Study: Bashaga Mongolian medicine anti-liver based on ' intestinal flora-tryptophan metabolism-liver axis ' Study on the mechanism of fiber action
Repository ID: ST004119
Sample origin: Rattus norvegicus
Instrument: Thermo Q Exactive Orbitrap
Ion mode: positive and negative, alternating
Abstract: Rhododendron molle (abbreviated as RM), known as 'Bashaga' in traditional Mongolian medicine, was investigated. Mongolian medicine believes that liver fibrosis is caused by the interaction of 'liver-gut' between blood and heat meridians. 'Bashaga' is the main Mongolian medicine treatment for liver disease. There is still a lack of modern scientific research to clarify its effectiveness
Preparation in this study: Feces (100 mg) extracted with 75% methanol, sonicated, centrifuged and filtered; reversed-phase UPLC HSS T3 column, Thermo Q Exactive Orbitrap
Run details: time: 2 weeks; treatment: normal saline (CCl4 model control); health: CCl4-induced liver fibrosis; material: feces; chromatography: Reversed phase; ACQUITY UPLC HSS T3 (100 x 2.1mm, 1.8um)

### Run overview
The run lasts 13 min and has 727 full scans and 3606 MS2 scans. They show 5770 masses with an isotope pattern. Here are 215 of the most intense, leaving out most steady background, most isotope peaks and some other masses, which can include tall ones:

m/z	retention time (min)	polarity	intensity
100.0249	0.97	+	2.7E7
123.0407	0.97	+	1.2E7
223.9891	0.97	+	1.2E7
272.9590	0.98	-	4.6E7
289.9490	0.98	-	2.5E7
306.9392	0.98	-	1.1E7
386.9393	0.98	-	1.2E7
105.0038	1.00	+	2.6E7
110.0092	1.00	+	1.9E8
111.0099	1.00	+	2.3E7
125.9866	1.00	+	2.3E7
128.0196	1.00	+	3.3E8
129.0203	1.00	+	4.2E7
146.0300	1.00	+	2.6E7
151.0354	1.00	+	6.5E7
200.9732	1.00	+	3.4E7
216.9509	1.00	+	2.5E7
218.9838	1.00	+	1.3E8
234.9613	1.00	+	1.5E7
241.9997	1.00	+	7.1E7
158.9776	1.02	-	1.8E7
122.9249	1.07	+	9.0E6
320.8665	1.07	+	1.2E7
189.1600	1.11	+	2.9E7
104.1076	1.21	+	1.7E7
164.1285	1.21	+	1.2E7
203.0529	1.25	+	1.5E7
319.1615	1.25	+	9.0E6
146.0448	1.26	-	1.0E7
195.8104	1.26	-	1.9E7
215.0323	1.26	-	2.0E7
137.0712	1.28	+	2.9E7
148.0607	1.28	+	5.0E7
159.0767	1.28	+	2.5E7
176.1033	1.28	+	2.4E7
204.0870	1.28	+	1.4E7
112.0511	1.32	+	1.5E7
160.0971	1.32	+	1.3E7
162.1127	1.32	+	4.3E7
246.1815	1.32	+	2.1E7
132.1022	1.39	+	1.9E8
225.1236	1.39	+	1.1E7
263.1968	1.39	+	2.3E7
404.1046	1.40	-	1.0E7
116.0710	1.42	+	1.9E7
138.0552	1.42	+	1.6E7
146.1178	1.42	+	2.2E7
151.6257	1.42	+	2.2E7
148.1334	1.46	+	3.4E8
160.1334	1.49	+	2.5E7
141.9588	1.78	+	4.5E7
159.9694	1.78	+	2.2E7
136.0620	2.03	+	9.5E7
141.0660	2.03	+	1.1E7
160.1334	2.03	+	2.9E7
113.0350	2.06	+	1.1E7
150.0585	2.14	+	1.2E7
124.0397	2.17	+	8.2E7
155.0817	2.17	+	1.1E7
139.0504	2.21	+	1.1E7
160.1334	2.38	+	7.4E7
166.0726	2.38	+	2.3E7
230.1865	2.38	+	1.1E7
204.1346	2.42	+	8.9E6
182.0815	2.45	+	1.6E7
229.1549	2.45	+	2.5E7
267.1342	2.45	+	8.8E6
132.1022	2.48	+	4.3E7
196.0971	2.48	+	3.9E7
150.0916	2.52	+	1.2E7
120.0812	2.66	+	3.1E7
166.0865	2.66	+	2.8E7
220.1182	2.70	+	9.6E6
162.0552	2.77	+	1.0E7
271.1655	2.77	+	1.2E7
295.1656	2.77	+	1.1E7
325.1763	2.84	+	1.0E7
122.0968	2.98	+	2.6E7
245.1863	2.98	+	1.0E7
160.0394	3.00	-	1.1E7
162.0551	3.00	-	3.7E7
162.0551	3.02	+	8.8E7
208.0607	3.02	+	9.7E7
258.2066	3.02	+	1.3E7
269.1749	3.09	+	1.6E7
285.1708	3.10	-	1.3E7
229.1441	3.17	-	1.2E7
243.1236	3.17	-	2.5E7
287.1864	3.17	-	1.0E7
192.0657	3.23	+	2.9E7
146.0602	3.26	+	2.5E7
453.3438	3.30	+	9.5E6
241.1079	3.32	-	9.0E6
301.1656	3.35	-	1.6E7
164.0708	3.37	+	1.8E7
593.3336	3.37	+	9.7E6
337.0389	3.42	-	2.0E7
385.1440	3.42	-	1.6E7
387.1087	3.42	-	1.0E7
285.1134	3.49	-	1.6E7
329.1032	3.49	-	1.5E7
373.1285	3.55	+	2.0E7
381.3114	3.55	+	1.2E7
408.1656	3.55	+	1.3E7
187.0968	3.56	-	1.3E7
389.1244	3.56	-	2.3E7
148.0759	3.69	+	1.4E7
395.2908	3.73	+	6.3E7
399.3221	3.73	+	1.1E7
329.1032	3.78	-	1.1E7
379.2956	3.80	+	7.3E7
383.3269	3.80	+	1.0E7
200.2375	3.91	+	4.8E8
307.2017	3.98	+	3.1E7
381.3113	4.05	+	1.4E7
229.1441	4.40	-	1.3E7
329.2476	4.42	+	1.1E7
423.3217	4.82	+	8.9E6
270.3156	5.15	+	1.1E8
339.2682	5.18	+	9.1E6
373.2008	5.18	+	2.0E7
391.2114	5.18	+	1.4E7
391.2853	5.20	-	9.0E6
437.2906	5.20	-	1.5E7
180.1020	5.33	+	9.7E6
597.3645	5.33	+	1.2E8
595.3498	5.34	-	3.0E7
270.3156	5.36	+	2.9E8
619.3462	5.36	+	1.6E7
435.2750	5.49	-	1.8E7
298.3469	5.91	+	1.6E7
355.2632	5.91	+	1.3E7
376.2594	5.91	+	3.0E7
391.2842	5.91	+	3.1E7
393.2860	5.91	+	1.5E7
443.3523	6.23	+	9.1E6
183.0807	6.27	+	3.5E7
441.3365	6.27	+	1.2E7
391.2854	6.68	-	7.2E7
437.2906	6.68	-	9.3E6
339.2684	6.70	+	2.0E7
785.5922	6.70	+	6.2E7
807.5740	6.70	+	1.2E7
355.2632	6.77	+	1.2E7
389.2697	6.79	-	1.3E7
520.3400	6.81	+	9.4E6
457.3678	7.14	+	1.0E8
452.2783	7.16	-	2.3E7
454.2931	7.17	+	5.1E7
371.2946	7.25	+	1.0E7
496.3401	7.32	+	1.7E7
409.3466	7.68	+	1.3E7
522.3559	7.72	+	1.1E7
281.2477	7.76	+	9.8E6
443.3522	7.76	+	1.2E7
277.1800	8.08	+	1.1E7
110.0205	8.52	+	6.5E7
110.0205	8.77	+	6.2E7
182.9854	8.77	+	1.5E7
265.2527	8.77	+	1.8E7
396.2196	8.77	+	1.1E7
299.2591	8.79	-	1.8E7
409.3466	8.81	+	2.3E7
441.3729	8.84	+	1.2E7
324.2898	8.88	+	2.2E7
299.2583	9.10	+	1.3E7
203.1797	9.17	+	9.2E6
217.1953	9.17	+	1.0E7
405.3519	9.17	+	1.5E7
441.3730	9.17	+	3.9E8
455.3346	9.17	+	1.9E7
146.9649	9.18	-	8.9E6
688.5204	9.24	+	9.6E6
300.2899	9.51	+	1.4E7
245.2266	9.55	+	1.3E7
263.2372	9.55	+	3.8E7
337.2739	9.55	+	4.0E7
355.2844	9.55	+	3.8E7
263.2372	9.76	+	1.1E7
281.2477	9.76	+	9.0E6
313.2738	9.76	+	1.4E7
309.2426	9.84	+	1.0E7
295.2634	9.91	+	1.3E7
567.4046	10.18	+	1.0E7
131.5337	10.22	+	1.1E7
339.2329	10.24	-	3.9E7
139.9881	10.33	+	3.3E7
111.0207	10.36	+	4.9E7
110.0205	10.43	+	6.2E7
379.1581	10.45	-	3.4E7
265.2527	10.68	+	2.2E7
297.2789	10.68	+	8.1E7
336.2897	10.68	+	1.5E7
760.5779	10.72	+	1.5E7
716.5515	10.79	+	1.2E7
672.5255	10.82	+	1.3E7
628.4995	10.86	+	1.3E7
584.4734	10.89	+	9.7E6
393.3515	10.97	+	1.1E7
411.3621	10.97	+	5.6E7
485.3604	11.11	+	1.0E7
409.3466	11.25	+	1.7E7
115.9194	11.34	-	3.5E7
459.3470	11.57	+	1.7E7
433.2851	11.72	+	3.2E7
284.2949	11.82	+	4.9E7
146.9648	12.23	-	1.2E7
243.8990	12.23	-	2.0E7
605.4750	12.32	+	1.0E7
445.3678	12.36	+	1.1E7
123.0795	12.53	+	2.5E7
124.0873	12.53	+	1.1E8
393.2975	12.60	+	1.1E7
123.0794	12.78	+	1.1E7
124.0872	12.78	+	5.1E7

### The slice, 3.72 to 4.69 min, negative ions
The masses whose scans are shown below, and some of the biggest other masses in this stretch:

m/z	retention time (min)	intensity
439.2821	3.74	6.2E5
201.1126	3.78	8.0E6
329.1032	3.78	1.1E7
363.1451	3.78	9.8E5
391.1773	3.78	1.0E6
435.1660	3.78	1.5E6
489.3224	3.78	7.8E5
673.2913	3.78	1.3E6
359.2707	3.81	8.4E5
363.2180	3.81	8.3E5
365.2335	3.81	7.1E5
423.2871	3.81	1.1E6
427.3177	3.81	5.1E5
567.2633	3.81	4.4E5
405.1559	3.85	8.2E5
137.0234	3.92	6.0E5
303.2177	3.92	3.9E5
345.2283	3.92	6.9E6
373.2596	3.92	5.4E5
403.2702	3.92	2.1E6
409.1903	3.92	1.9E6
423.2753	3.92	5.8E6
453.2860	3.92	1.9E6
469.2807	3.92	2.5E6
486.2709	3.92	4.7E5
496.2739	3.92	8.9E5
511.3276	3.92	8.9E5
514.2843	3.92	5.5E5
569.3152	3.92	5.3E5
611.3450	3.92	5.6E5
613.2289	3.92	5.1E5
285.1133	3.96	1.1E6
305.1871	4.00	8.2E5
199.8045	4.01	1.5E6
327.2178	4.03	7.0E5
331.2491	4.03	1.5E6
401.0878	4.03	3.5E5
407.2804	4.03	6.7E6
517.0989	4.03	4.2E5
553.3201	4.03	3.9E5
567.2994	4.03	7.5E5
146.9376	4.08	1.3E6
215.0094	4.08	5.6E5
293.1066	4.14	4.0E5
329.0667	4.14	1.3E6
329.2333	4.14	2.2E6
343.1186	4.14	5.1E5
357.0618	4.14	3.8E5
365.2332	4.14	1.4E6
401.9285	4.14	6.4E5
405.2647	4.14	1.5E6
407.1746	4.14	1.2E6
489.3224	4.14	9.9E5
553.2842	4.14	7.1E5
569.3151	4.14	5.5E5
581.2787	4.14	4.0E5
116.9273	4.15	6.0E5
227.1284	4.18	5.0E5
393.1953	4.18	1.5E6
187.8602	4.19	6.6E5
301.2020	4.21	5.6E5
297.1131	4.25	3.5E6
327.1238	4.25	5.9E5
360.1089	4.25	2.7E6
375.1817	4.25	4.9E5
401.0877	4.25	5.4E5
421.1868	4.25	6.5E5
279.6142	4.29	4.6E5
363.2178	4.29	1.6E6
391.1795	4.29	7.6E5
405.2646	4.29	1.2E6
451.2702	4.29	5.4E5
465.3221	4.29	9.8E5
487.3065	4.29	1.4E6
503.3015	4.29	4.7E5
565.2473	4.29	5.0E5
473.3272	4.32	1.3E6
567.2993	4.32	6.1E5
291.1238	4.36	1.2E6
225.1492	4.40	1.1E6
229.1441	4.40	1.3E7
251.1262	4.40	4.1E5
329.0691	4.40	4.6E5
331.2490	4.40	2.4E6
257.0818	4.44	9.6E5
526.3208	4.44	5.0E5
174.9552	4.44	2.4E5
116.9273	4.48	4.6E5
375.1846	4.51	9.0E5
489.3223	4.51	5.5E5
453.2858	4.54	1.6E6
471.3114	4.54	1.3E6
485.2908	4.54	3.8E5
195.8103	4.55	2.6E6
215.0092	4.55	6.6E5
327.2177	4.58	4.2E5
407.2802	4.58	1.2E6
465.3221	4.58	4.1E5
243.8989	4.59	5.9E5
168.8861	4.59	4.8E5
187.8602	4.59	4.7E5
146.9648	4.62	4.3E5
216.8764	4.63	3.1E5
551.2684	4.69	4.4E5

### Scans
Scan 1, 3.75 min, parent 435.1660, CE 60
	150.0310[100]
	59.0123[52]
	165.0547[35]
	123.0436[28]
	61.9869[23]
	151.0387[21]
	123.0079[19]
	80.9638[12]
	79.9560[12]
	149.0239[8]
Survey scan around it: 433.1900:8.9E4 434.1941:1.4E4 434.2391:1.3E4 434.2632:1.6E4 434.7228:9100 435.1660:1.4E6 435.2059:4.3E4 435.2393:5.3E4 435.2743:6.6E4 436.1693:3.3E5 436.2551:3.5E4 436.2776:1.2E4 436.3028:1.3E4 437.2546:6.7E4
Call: Tentative composition C22H27O9-. This ion alone may not settle the call.

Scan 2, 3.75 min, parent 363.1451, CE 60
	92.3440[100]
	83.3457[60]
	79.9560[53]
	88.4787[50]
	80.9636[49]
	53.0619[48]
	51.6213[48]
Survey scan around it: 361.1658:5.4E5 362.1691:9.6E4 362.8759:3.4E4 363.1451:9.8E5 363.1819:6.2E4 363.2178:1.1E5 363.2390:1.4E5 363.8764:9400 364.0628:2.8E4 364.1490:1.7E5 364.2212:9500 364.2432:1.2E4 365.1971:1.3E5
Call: Tentative composition C19H23O7-. A better scan would help confirm this. Much of the strong signal is not assigned to this ion.

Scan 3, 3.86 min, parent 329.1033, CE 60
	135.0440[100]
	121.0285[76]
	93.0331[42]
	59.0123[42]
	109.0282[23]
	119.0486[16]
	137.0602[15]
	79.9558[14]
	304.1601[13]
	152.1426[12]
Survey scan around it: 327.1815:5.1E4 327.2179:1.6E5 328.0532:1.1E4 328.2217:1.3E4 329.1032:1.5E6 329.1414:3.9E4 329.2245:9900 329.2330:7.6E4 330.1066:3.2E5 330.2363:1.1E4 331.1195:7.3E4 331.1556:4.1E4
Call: Tentative composition C18H17O6-.

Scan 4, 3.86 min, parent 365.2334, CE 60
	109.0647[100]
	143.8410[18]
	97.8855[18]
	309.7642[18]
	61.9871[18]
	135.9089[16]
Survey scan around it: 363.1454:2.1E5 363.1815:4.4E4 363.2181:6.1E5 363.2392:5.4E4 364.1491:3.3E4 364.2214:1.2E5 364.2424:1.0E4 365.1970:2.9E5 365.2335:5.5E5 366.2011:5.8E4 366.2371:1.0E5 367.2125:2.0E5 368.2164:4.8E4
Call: Tentative composition C21H33O5-.

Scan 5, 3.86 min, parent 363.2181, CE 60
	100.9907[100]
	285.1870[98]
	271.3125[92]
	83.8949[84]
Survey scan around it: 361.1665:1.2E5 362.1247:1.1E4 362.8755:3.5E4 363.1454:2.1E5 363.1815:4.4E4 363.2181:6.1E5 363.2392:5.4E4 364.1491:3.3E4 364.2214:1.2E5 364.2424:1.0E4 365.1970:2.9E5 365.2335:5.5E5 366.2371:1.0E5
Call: Tentative composition C21H31O5-. Much of the strong signal is not assigned to this ion.

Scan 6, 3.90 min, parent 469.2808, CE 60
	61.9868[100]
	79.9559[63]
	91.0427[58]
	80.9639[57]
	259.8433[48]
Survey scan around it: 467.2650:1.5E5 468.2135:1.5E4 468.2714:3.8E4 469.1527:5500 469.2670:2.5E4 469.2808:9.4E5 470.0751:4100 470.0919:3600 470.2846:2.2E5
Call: Tentative composition C25H41O8-. Much of the strong signal is not assigned to this ion.

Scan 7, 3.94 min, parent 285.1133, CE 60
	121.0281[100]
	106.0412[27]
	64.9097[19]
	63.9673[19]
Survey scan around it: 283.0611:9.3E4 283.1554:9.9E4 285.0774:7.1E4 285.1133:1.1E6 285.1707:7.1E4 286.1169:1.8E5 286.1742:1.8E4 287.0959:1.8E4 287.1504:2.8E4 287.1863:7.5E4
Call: C17H17O4-; most likely C17H18O4 as [M-H]-. No structure assigned.

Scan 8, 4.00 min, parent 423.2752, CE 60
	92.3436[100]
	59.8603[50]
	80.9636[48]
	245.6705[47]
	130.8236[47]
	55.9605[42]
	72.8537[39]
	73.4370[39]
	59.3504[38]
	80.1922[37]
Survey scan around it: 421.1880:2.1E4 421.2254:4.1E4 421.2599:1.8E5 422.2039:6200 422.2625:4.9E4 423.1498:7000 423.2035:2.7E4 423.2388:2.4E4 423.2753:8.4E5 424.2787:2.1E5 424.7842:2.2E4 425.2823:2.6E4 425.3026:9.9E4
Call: Elutes with scan 6, and together they fit one molecule, C24H40O6, as [M+HCOO]- there and [M-H]- here. The ion is then C24H39O6-.

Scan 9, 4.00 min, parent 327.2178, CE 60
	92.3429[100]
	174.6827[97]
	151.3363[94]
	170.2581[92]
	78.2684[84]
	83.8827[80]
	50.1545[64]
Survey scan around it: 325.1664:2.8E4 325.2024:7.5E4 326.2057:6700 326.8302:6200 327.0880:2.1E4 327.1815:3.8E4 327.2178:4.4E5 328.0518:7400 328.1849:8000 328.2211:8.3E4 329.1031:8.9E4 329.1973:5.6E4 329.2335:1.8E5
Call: Tentative composition C18H31O5-. This ion alone may not settle the call. Much of the strong signal is not assigned to this ion.

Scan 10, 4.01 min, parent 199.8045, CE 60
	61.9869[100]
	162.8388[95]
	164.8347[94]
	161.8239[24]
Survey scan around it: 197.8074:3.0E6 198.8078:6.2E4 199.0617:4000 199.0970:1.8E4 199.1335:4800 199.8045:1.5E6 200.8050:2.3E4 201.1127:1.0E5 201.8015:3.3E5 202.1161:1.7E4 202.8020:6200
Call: Reads as inorganic or metal-containing ion. (p = 0.80)

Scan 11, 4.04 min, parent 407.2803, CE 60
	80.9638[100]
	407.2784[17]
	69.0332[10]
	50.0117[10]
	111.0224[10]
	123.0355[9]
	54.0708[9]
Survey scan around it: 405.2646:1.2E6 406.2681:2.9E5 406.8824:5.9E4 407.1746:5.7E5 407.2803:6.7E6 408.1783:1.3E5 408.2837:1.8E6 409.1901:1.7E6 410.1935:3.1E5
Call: Tentative composition C24H39O5-. Much of the strong signal is not assigned to this ion.

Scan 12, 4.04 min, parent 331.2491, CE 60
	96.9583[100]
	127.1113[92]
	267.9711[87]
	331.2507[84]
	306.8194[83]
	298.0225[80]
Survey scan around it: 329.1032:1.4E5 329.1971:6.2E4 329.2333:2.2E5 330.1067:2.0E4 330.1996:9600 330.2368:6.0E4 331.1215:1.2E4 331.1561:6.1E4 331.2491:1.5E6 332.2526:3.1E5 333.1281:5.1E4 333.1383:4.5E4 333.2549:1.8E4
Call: Tentative composition C18H35O5-. A better scan would help confirm this. Much of the strong signal is not assigned to this ion.

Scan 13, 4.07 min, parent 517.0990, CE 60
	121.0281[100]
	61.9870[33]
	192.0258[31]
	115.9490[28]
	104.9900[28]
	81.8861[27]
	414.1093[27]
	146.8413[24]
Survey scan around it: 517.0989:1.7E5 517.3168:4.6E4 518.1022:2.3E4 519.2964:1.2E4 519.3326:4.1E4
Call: Tentative composition C24H21O13-. A better scan would help confirm this. Much of the strong signal is not assigned to this ion.

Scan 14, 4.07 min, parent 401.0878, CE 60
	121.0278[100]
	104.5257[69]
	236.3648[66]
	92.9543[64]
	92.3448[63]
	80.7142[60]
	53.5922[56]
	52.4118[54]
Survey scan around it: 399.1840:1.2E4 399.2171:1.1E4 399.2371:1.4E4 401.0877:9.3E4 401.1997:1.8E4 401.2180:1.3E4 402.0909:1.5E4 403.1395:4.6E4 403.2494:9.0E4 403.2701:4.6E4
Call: Tentative composition C20H17O9-. A better scan would help confirm this. Much of the strong signal is not assigned to this ion.

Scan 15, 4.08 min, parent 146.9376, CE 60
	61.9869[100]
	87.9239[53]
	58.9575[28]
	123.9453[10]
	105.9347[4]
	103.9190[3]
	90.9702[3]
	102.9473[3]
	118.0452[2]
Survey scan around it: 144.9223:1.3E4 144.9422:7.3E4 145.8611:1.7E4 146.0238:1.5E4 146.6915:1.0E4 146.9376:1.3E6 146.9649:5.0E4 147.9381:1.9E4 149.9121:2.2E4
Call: Reads as inorganic or metal-containing ion. (p = 0.80)

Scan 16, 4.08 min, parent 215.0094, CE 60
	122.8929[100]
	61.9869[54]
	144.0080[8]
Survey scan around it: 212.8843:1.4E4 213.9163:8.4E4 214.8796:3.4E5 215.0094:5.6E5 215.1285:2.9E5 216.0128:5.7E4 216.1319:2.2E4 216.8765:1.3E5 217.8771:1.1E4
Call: Reads as inorganic or metal-containing ion. (p = 0.80) The spectrum may be mixed.

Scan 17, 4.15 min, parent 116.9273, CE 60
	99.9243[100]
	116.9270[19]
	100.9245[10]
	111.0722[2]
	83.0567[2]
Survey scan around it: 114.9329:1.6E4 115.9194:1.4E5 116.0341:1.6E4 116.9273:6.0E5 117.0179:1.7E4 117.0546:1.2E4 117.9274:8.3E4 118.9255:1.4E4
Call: Reads as inorganic or metal-containing ion. (p = 0.65)

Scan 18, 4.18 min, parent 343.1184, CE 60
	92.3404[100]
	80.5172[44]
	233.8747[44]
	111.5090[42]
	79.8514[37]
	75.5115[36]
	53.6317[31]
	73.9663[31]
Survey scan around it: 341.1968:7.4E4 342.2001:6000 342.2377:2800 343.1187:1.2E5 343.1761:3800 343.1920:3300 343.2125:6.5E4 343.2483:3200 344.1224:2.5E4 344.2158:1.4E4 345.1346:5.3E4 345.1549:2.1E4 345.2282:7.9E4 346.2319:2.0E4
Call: Tentative composition C19H19O6-. A better scan would help confirm this. Much of the strong signal is not assigned to this ion.

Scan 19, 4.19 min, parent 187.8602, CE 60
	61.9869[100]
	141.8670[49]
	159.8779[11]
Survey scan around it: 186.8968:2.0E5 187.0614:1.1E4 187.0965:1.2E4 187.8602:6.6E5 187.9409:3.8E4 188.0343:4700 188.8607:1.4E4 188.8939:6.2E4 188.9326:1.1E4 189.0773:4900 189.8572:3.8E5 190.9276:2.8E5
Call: Reads as inorganic or metal-containing ion. (p = 0.80)

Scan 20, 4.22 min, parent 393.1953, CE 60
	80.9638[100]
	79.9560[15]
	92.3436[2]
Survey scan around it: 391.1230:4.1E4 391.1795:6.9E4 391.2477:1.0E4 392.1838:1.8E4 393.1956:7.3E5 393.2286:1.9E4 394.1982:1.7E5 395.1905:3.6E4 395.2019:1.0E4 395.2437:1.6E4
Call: Tentative composition C18H33O7S-. A better scan would help confirm this.

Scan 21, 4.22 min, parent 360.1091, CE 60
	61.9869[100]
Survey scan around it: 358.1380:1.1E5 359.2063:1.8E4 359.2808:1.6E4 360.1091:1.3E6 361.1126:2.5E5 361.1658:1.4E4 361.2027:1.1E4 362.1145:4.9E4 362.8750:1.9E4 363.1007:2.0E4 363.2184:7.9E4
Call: Tentative composition C18H18NO7-. A better scan would help confirm this.

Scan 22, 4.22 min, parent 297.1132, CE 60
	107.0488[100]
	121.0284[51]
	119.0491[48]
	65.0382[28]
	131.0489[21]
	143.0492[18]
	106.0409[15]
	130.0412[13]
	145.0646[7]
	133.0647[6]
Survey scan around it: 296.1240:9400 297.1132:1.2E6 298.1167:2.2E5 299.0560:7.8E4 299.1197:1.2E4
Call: Tentatively Enterolactone, O=C1OCC(Cc2cccc(O)c2)C1Cc1cccc(O)c1 (C18H18O4, [M-H]-).

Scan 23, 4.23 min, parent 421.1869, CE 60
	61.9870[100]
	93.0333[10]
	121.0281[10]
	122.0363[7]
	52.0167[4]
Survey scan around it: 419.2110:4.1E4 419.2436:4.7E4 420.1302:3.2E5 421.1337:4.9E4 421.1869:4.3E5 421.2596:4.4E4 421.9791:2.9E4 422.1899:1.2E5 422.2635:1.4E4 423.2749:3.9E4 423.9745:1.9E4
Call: Tentative composition C22H29O8-. A better scan would help confirm this. Much of the strong signal is not assigned to this ion.

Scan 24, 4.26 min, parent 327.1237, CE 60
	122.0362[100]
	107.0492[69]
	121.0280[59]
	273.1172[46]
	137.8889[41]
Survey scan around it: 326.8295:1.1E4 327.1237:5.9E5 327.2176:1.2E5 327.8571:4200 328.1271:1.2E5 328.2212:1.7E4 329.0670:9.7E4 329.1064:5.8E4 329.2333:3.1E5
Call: The ion is C19H19O5-.

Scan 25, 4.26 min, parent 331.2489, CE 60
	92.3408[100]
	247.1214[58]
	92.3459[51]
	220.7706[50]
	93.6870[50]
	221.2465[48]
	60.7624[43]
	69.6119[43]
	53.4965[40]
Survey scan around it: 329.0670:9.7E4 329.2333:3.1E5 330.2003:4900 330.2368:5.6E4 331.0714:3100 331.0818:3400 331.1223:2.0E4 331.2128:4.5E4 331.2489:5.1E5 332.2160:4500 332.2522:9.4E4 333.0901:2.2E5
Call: Tentative composition C18H35O5-. Much of the strong signal is not assigned to this ion.

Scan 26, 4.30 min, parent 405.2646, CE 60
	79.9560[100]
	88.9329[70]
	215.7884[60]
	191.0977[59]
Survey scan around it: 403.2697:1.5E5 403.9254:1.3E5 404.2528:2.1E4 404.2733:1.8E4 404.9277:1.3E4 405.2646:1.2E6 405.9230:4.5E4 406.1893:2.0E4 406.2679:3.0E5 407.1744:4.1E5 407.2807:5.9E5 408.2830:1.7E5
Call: Tentative composition C24H37O5-. Much of the strong signal is not assigned to this ion.

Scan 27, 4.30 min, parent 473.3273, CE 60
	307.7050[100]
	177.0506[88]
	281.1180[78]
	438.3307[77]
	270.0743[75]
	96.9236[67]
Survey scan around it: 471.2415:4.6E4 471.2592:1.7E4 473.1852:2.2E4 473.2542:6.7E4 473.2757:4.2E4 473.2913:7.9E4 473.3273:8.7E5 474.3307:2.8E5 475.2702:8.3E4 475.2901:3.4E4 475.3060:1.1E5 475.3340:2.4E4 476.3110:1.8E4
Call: Tentative composition C29H45O5-. Much of the strong signal is not assigned to this ion.

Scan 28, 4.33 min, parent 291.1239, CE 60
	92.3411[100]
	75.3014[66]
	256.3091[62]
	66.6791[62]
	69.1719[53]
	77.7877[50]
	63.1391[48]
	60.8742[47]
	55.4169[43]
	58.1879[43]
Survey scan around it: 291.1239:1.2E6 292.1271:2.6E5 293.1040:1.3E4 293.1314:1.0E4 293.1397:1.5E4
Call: Tentative composition C16H19O5-. A better scan would help confirm this. Much of the strong signal is not assigned to this ion.

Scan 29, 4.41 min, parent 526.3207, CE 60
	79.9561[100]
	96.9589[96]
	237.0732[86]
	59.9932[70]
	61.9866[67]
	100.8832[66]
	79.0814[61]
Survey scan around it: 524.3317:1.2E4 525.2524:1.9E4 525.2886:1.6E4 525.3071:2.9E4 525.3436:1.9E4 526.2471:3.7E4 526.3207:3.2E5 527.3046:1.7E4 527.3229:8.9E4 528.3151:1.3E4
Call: Tentative composition C28H48NO6S-. A better scan would help confirm this.

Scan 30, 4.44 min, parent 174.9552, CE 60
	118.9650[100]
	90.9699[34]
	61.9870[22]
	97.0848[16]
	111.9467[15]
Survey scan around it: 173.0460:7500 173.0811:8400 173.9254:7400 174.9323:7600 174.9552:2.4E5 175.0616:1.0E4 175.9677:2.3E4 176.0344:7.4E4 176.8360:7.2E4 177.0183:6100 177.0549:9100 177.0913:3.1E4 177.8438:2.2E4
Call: Reads as inorganic or metal-containing ion. (p = 0.80)

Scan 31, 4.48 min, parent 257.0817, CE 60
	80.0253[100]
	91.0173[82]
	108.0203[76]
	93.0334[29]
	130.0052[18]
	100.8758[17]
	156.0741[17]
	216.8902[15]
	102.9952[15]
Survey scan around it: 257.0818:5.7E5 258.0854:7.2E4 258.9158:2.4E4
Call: Tentative composition C15H13O4-.

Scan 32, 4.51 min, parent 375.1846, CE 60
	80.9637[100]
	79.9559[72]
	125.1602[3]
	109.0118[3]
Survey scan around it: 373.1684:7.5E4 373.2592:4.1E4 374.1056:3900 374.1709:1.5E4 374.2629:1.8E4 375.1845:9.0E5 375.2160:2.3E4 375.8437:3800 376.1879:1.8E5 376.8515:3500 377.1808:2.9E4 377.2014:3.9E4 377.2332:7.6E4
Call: Tentative composition C18H31O6S-.

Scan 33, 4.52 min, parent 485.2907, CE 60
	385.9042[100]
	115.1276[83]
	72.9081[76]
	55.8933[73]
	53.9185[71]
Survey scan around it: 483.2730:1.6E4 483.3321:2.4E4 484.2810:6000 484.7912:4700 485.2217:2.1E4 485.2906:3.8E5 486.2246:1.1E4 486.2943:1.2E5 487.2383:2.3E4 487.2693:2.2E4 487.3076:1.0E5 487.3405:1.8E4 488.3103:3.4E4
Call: Tentative composition C29H41O6-. Much of the strong signal is not assigned to this ion.

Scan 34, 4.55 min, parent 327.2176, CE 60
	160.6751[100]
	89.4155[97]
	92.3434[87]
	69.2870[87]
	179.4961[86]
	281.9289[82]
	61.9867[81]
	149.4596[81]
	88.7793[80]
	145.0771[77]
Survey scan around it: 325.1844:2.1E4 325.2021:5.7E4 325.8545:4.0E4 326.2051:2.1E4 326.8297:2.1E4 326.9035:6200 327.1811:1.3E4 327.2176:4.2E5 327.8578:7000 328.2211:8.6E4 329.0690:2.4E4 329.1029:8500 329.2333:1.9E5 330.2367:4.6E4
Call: Tentative composition C18H31O5-. Much of the strong signal is not assigned to this ion.

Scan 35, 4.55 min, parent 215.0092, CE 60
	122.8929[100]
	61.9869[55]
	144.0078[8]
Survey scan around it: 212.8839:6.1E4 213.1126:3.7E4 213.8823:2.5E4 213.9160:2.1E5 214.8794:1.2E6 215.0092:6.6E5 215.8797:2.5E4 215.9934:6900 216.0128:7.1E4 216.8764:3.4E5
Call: Reads as inorganic or metal-containing ion. (p = 0.80) The spectrum may be mixed.

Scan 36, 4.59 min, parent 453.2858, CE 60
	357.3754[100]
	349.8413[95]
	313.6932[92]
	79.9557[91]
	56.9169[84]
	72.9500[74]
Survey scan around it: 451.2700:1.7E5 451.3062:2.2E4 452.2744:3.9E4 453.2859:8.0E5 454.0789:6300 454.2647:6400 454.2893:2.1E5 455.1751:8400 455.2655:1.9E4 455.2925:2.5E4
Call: Tentative composition C25H41O7-. Much of the strong signal is not assigned to this ion.

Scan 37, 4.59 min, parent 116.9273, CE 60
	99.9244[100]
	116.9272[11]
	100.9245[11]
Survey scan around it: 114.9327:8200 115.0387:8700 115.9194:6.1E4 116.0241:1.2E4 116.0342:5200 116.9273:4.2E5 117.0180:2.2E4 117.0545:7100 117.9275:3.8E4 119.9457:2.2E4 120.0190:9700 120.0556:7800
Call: Reads as inorganic or metal-containing ion. A better scan would help confirm this. (p = 0.78)

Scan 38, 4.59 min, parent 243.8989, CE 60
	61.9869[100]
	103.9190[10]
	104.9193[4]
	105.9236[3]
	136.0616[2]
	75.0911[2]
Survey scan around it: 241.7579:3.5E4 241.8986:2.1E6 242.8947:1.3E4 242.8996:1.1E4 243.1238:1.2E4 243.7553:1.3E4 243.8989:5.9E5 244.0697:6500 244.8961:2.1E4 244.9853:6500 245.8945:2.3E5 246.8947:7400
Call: Reads as inorganic or metal-containing ion. (p = 0.80)

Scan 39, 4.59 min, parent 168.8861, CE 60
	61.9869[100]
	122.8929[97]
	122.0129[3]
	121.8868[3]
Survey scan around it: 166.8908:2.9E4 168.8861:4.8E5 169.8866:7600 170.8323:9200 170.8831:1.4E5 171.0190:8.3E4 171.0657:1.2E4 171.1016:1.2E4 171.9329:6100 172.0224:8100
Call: Reads as inorganic or metal-containing ion. (p = 0.65)

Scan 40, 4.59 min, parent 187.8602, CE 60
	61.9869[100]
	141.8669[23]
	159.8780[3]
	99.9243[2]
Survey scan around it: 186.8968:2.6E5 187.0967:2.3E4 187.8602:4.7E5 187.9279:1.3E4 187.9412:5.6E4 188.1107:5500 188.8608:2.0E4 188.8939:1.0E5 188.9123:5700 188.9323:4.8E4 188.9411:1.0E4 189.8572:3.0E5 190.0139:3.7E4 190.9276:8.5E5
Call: Reads as inorganic or metal-containing ion. (p = 0.80)

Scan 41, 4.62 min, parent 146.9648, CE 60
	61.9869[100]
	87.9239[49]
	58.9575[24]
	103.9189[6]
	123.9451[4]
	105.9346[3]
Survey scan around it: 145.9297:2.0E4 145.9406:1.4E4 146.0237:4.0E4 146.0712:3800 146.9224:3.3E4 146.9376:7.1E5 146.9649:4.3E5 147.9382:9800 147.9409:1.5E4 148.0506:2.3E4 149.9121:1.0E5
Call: Reads as inorganic or metal-containing ion. (p = 0.80) The spectrum may be mixed.

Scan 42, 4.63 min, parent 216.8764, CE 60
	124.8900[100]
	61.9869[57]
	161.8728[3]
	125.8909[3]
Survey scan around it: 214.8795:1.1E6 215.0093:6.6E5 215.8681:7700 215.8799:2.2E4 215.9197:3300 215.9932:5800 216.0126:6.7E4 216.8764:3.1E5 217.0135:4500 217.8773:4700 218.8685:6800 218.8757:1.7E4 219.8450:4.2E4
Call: Reads as inorganic or metal-containing ion. A better scan would help confirm this. (p = 0.56)

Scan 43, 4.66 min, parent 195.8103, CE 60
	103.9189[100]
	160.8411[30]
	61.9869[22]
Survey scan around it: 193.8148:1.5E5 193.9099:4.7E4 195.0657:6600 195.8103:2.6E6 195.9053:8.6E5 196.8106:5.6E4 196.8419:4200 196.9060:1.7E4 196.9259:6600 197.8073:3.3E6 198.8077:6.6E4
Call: Reads as inorganic or metal-containing ion. A better scan would help confirm this. (p = 0.78)

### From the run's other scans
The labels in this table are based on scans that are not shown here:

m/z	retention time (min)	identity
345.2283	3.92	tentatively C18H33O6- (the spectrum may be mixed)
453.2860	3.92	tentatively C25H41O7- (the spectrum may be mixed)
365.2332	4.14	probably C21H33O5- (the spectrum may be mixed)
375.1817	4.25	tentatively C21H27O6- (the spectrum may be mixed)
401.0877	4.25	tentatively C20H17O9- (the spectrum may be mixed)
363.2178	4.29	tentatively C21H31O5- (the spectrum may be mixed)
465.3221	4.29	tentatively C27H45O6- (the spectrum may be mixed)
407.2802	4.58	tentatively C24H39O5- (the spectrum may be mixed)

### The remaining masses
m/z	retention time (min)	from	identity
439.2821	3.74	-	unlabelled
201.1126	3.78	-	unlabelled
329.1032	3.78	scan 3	tentatively C18H17O6-
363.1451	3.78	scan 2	tentatively C19H23O7- (the spectrum may be mixed)
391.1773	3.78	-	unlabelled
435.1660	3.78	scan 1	tentatively C22H27O9-
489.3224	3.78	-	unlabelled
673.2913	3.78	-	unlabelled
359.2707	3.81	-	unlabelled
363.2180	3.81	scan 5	tentatively C21H31O5- (the spectrum may be mixed)
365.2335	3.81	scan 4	tentatively C21H33O5-
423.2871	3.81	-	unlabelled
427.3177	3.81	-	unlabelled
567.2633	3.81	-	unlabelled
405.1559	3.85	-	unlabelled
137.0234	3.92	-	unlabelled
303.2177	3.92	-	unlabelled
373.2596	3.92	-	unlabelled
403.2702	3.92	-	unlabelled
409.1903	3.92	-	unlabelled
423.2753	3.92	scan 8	tentatively C24H39O6- (the spectrum may be mixed), which with 469.2807 and 486.2709 fits [M-H]- of C24H40O6
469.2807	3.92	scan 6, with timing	probably [M+HCOO]- of the molecule that gives 423.2753 (tentatively C24H40O6)
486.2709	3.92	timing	probably [M+NO3]- of the molecule that gives 423.2753 (tentatively C24H40O6)
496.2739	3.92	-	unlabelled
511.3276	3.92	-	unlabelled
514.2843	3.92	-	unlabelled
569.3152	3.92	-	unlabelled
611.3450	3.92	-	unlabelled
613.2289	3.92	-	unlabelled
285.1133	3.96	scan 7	probably C17H18O4 [M-H]-
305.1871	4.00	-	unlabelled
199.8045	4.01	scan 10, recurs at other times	probably an inorganic or metal-containing ion (perhaps background, or a peak's tail)
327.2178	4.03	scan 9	tentatively C18H31O5- (the spectrum may be mixed)
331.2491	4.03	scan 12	tentatively C18H35O5- (the spectrum may be mixed)
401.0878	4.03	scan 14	tentatively C20H17O9- (the spectrum may be mixed)
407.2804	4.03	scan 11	tentatively C24H39O5- (the spectrum may be mixed)
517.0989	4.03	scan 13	tentatively C24H21O13- (the spectrum may be mixed)
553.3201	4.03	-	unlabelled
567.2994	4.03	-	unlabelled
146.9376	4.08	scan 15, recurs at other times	probably an inorganic or metal-containing ion (perhaps background, or a peak's tail)
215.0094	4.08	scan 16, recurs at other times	probably an inorganic or metal-containing ion (perhaps background, or a peak's tail)
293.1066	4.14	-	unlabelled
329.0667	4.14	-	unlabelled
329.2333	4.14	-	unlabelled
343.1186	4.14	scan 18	tentatively C19H19O6- (the spectrum may be mixed)
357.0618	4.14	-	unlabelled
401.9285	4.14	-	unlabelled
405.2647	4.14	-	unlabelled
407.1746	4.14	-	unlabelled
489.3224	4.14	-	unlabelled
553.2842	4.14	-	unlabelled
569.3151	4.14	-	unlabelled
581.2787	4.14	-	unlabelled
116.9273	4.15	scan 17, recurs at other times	probably an inorganic or metal-containing ion (perhaps background, or a peak's tail)
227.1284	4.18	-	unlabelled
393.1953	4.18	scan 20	tentatively C18H33O7S-
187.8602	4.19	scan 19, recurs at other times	probably an inorganic or metal-containing ion (perhaps background, or a peak's tail)
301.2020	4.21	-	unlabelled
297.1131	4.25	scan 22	tentatively Enterolactone, C18H18O4 [M-H]-
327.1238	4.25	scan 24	probably C19H19O5-
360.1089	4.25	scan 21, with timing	probably [M+NO3]- of the molecule that gives 297.1131 (tentatively Enterolactone)
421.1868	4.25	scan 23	tentatively C22H29O8- (the spectrum may be mixed)
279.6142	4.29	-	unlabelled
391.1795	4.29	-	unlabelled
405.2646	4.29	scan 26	tentatively C24H37O5- (the spectrum may be mixed)
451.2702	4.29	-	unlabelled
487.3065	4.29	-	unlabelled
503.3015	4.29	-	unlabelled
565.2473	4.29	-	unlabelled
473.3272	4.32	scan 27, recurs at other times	tentatively C29H45O5- (the spectrum may be mixed) (perhaps background, or a peak's tail)
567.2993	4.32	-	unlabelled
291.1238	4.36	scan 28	tentatively C16H19O5- (the spectrum may be mixed)
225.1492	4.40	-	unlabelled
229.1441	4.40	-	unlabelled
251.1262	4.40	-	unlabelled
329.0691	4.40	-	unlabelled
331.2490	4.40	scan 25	tentatively C18H35O5- (the spectrum may be mixed)
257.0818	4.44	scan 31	tentatively C15H13O4-
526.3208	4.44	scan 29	tentatively C28H48NO6S-
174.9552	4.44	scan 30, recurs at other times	probably an inorganic or metal-containing ion (perhaps background, or a peak's tail)
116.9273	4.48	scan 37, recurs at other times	probably an inorganic or metal-containing ion (perhaps background, or a peak's tail)
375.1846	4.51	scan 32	tentatively C18H31O6S-
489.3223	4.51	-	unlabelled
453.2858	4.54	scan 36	tentatively C25H41O7- (the spectrum may be mixed)
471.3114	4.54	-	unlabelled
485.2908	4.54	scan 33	tentatively C29H41O6- (the spectrum may be mixed)
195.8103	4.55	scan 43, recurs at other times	probably an inorganic or metal-containing ion (perhaps background, or a peak's tail)
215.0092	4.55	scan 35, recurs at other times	probably an inorganic or metal-containing ion (perhaps background, or a peak's tail)
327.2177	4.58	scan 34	tentatively C18H31O5- (the spectrum may be mixed)
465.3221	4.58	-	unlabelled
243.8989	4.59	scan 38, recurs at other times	probably an inorganic or metal-containing ion (perhaps background, or a peak's tail)
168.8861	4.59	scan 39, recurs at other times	probably an inorganic or metal-containing ion (perhaps background, or a peak's tail)
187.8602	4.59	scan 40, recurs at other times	probably an inorganic or metal-containing ion (perhaps background, or a peak's tail)
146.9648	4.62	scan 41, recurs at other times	probably an inorganic or metal-containing ion (perhaps background, or a peak's tail)
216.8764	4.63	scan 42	probably an inorganic or metal-containing ion
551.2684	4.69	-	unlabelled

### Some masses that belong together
- At 3.92 min, 3 masses probably come from one molecule, C24H40O6: 423.2753 [M-H]-, 469.2807 [M+HCOO]- and 486.2709 [M+NO3]-.
- At 4.25 min, 2 masses probably come from one molecule, tentatively Enterolactone (C18H18O4): 297.1131 [M-H]- and 360.1089 [M+NO3]-.